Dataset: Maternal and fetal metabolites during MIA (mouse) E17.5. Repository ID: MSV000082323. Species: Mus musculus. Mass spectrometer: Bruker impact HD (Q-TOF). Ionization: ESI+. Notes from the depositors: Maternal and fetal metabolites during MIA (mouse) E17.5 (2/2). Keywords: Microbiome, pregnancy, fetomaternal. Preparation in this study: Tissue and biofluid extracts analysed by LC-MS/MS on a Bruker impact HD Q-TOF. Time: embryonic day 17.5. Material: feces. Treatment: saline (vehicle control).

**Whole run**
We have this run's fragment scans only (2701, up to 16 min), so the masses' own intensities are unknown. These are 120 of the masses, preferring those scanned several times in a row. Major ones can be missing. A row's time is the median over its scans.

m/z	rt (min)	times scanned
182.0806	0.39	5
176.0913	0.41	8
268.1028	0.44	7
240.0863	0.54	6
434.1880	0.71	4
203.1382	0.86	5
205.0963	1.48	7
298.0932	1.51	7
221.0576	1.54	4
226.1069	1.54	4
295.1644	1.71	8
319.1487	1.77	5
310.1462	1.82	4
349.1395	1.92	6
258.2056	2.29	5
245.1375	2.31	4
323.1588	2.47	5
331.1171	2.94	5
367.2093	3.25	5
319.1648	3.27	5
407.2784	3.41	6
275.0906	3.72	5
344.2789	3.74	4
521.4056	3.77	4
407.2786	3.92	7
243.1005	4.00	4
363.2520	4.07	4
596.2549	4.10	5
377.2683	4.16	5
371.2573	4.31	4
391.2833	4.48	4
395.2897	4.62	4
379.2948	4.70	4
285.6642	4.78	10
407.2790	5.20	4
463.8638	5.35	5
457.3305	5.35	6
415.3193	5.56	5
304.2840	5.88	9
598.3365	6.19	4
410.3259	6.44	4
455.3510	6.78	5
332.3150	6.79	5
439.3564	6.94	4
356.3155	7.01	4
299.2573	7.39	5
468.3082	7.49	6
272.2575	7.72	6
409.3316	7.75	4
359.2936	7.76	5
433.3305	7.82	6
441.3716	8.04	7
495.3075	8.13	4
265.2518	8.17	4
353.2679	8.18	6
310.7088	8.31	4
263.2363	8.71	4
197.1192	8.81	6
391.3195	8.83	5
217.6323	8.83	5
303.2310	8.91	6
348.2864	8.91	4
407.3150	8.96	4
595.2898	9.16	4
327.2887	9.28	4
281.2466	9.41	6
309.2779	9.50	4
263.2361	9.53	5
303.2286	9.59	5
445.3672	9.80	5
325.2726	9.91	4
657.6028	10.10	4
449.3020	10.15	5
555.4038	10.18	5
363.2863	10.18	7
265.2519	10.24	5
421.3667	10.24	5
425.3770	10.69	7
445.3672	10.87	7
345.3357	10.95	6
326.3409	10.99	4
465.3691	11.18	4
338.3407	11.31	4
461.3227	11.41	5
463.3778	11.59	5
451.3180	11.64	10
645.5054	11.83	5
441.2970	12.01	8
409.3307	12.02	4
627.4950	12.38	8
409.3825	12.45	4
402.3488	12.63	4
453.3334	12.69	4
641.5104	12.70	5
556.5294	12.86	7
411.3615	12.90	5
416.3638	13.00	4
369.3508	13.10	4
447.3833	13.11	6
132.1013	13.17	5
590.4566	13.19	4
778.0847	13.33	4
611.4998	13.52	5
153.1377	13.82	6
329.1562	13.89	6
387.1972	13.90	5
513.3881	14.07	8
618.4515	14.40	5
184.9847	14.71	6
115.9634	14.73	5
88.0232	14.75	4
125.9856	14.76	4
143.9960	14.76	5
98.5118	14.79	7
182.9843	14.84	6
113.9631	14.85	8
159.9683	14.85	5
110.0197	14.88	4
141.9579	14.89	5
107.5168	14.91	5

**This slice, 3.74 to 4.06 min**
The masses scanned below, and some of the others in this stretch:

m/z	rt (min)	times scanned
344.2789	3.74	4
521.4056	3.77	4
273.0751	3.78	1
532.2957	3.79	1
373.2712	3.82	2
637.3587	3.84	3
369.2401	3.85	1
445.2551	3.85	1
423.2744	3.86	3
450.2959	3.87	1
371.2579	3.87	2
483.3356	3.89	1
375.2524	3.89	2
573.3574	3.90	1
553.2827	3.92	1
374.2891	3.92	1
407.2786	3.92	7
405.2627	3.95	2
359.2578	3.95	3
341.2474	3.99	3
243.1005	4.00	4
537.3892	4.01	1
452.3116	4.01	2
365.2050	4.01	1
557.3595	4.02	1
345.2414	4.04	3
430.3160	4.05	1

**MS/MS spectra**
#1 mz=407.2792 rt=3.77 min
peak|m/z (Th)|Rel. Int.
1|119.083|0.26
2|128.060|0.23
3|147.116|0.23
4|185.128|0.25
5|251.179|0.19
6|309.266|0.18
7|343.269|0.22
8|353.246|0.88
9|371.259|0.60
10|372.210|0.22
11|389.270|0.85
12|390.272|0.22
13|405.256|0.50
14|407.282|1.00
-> Neutral losses: 2 H2O to 371.259, 3 H2O to 353.246. Fragments with one fitting formula: 147.116 C11H15+.

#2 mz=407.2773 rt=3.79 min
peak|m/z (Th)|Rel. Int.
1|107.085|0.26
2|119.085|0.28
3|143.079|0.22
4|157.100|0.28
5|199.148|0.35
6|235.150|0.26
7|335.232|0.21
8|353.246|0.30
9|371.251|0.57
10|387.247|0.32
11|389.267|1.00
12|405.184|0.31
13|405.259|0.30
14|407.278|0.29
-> Ion formula C24H39O5+; adduct and structure open. Some main peaks are unassigned, so the spectrum may be mixed.

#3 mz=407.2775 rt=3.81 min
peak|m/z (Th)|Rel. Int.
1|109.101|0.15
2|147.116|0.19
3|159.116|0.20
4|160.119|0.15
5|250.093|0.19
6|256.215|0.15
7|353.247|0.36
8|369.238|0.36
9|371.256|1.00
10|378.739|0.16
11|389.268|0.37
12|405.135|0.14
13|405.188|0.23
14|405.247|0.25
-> Ion formula C24H39O5+; adduct and structure open.

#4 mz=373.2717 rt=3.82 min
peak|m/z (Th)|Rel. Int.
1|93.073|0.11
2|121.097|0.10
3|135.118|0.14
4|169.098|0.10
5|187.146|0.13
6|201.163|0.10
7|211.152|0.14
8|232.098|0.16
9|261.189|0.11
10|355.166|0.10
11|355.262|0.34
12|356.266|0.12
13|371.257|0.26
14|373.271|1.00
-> Best ion formula, uncertain: C24H37O3+.

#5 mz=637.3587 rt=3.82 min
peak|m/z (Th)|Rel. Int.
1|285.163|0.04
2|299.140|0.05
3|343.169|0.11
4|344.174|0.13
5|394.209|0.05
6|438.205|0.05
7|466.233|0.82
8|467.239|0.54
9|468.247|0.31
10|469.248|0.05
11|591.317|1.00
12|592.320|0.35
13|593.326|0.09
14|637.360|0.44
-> Best ion formula, uncertain: C35H49N4O7+. (p = 0.69).
Peaks: 637.360 precursor | 591.317 C33H43N4O6+ loss of C2H6O | 468.247 C26H34N3O5+ | 467.239 C28H35O6+ | 466.233 C26H32N3O5+ | 394.209 C23H28N3O3+ | 344.174 C22H22N3O+ | 343.169 C24H23O2+

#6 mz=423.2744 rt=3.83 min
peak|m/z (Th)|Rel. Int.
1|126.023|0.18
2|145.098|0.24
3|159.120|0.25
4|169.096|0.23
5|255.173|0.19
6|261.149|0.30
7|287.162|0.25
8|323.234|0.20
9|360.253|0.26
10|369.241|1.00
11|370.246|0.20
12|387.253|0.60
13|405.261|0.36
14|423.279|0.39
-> Likely formula C24H38O6 ([M+H]+, ion C24H39O6+).

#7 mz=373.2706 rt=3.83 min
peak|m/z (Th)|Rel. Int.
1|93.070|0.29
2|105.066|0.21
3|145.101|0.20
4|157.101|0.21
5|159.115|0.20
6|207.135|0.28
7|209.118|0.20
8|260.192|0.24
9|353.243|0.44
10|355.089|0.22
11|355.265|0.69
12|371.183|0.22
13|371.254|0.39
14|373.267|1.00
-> Fragments with one fitting formula: 157.101 C12H13+, 145.101 C11H13+, 93.070 C7H9+.

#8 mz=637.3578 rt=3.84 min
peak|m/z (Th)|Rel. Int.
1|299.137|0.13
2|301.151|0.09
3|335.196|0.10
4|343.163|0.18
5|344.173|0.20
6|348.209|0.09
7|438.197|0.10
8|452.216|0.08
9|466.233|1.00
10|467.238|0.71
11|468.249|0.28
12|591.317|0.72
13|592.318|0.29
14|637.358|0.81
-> Best ion formula, uncertain: C35H49N4O7+. (p = 0.69).
Peaks: 637.358 precursor | 591.317 C33H43N4O6+ loss of C2H6O | 468.249 C26H34N3O5+ | 467.238 C28H35O6+ | 466.233 C26H32N3O5+ | 452.216 C25H30N3O5+ | 344.173 C22H22N3O+ | 343.163 C19H23N2O4+ | 335.196 C18H27N2O4+ | 299.137 C17H19N2O3+

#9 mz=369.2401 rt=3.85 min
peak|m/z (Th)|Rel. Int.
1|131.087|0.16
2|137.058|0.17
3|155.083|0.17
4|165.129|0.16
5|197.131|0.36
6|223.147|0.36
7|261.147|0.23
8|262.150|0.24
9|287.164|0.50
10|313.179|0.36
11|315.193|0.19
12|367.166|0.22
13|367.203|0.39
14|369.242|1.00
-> Best ion formula, uncertain: C24H33O3+. This scan alone may not settle the call. Some main peaks are unassigned, so the spectrum may be mixed.

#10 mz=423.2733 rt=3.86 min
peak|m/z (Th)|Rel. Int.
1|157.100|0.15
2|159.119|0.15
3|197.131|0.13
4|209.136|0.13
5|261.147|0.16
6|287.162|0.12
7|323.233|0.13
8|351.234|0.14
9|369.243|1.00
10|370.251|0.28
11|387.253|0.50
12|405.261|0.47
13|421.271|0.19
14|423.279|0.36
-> Ion formula C24H39O6+; adduct and structure open. This scan alone may not settle the call.

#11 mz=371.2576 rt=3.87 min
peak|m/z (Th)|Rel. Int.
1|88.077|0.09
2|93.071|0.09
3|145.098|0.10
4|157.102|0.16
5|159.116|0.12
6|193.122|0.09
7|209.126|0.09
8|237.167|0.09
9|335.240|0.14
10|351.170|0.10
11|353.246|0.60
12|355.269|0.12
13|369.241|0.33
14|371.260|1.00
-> Neutral losses: H2O to 353.246. Fragments with one fitting formula: 159.116 C12H15+.

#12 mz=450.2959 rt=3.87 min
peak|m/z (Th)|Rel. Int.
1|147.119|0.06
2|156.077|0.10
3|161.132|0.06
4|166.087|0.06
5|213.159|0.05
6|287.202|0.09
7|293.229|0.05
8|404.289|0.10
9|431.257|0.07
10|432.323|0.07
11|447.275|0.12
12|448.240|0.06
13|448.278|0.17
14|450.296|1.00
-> Best ion formula, uncertain: C22H45NO6P+. This spectrum alone may not be enough to confirm it.

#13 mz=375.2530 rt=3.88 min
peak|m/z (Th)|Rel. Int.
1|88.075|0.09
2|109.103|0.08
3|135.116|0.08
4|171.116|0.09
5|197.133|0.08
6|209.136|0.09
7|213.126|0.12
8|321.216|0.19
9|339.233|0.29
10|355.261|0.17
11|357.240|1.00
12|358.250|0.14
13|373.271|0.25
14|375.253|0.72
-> Likely formula C23H34O4 ([M+H]+, ion C23H35O4+). This scan alone may not settle the call. (p = 0.74).
Peaks: 375.253 precursor | 358.250 C23H34O3+• | 357.240 C23H33O3+ loss of H2O | 213.126 C15H17O+ | 171.116 C13H15+ | 135.116 C10H15+

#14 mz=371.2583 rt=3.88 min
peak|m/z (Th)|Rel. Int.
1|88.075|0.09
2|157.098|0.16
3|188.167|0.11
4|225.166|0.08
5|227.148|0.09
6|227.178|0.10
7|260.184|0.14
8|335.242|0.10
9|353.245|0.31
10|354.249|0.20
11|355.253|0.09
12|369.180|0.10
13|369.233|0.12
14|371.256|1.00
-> Fragments with one fitting formula: 88.075 C4H10NO+.

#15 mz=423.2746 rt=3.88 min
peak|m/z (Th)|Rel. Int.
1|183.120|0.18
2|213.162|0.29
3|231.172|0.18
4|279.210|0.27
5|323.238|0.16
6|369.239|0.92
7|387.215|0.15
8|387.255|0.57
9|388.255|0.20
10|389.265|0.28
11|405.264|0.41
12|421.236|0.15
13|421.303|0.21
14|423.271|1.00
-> Best ion formula, uncertain: C24H39O6+.

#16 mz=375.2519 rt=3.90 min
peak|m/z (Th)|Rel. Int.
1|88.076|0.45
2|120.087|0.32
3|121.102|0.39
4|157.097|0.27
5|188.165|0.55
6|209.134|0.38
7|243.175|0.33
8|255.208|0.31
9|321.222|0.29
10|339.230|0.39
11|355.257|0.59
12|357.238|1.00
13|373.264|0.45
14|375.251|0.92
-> Likely formula C23H34O4 ([M+H]+, ion C23H35O4+).

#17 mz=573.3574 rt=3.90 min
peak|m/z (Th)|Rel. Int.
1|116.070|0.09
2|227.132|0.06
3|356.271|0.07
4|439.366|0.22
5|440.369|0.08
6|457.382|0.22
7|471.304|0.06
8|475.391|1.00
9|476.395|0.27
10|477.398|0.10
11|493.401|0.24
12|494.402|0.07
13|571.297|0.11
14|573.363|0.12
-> Likely formula C29H52N2O7S ([M+H]+, ion C29H53N2O7S+).

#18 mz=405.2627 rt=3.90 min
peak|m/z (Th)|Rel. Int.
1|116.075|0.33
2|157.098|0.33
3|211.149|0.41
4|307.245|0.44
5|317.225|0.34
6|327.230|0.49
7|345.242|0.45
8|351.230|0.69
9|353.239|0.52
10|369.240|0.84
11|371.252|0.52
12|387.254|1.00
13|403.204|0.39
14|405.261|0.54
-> Likely formula C24H36O5 ([M+H]+, ion C24H37O5+).

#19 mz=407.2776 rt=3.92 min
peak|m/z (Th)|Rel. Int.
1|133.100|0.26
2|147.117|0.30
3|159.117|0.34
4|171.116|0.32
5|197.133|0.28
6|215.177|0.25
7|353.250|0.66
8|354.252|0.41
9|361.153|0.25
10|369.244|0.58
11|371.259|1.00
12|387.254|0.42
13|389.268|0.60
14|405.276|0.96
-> Ion formula C24H39O5+; adduct and structure open. This scan alone may not settle the call.

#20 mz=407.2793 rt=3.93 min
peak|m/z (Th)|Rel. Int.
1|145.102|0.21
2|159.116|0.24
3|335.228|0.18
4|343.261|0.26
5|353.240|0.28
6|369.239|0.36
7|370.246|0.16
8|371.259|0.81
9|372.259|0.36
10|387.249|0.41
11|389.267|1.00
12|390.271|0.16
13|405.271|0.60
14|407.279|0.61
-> Ion formula C24H39O5+; adduct and structure open.

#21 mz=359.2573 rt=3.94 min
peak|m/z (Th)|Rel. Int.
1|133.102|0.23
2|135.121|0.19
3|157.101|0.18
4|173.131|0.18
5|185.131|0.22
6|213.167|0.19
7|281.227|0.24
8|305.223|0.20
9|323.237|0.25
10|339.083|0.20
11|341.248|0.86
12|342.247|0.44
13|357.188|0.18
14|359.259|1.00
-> Ion formula C23H35O3+; adduct and structure open. Some main peaks are unassigned, so the spectrum may be mixed.

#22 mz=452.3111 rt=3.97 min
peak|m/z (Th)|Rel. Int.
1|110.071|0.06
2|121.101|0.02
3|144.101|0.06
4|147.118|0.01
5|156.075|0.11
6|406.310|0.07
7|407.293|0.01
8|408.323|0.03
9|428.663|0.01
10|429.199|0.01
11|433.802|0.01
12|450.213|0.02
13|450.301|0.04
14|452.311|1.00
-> Best ion formula, uncertain: C24H42N3O5+. This spectrum alone may not be enough to confirm it.

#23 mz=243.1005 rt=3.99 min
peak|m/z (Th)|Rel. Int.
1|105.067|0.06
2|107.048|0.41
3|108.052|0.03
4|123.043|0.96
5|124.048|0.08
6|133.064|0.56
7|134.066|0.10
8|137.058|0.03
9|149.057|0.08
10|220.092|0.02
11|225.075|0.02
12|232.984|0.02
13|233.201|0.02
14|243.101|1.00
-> [M+H]+, C15H14O3, Oc1ccc(C2COc3cc(O)ccc3C2)cc1, Equol [level 2] Isomers are not excluded.
Peaks: 243.101 precursor | 137.058 C8H9O2+ | 133.064 C9H9O+ | 123.043 C7H7O2+ | 107.048 C7H7O+ hydroxybenzyl

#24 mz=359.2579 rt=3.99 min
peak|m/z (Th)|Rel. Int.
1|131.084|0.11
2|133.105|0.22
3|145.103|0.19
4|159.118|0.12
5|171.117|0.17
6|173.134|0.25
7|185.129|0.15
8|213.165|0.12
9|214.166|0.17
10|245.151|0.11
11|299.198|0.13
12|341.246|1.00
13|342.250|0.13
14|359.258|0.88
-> Ion formula C23H35O3+; adduct and structure open. (p = 1.00). Likely class: Steroids and steroid derivatives.
Peaks: 359.258 precursor | 341.246 C23H33O2+ loss of H2O | 299.198 C20H27O2+ loss of C3H8O | 245.151 C16H21O2+ | 171.117 C13H15+ | 131.084 C10H11+

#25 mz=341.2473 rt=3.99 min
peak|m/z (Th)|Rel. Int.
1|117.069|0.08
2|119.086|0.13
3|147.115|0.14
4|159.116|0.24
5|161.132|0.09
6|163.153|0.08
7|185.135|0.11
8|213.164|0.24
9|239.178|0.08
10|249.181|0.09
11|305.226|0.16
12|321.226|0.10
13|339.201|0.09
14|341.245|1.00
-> Ion formula C23H33O2+; adduct and structure open.

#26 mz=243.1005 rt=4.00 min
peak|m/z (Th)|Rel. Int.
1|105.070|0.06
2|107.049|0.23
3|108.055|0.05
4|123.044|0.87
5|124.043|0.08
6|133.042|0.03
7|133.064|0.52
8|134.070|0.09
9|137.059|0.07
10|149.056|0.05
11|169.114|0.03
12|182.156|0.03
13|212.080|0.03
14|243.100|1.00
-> Level 2: Equol | C15H14O3 | [M+H]+ | Oc1ccc(C2COc3cc(O)ccc3C2)cc1.
Peaks: 243.100 precursor | 137.059 C8H9O2+ | 133.064 C9H9O+ | 123.044 C7H7O2+ | 107.049 C7H7O+ hydroxybenzyl | 105.070 C8H9+

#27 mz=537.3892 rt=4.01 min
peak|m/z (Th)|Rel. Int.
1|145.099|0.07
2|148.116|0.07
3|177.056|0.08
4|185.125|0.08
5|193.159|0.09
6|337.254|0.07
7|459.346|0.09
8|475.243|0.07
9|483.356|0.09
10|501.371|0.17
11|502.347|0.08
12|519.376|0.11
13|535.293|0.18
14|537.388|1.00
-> Best ion formula, uncertain: C30H53N2O6+.

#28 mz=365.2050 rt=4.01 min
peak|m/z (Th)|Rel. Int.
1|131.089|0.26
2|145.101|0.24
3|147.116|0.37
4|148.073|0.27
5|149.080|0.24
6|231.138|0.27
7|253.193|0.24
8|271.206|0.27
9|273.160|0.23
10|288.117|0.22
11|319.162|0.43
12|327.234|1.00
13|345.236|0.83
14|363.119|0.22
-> Neutral losses: C2H6O to 319.162. Fragments with one fitting formula: 147.116 C11H15+, 145.101 C11H13+.

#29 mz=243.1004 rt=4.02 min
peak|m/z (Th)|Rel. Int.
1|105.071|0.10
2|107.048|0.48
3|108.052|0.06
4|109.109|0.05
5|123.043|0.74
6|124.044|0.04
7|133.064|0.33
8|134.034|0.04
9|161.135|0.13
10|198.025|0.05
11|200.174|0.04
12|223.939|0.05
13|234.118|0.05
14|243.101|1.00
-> Formula candidates: C15H15O3+, score 0.86; C10H16ClN4O+, score 0.08. Assuming C15H15O3+: assigned product ions: 133.064 C9H9O+, 123.043 C7H7O2+, 107.048 C7H7O+. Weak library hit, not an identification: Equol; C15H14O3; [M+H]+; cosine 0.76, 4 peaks.

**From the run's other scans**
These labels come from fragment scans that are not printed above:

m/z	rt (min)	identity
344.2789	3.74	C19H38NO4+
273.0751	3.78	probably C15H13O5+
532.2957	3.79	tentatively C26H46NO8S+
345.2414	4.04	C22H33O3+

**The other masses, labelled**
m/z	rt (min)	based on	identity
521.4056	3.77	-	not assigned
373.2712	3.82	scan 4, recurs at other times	tentatively C24H37O3+ (perhaps background, or a peak's tail)
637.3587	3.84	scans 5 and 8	tentatively C35H49N4O7+
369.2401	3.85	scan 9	tentatively C24H33O3+ (the spectrum may be mixed)
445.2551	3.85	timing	probably [M+Na]+ of the molecule that gives 423.2744 (C24H38O6)
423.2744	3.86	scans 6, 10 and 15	probably C24H38O6 [M+H]+
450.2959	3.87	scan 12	tentatively C22H45NO6P+
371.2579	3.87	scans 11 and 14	not assigned
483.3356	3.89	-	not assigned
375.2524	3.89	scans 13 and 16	probably C23H34O4 [M+H]+
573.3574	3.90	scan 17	probably C29H52N2O7S [M+H]+
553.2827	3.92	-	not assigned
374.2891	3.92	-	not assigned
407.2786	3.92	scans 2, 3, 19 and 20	probably C24H39O5+ (the spectrum may be mixed)
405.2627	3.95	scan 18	probably C24H36O5 [M+H]+
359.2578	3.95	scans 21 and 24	probably C23H35O3+ (the spectrum may be mixed)
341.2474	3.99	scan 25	probably C23H33O2+
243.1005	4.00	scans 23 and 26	putatively Equol, C15H14O3 [M+H]+
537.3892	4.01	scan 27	tentatively C30H53N2O6+
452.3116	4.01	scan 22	tentatively C24H42N3O5+
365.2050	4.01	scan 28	not assigned
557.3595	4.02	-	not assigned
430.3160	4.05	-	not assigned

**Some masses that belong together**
- At 3.86 min, 2 masses probably come from one molecule, C24H38O6: 423.2744 [M+H]+ and 445.2551 [M+Na]+.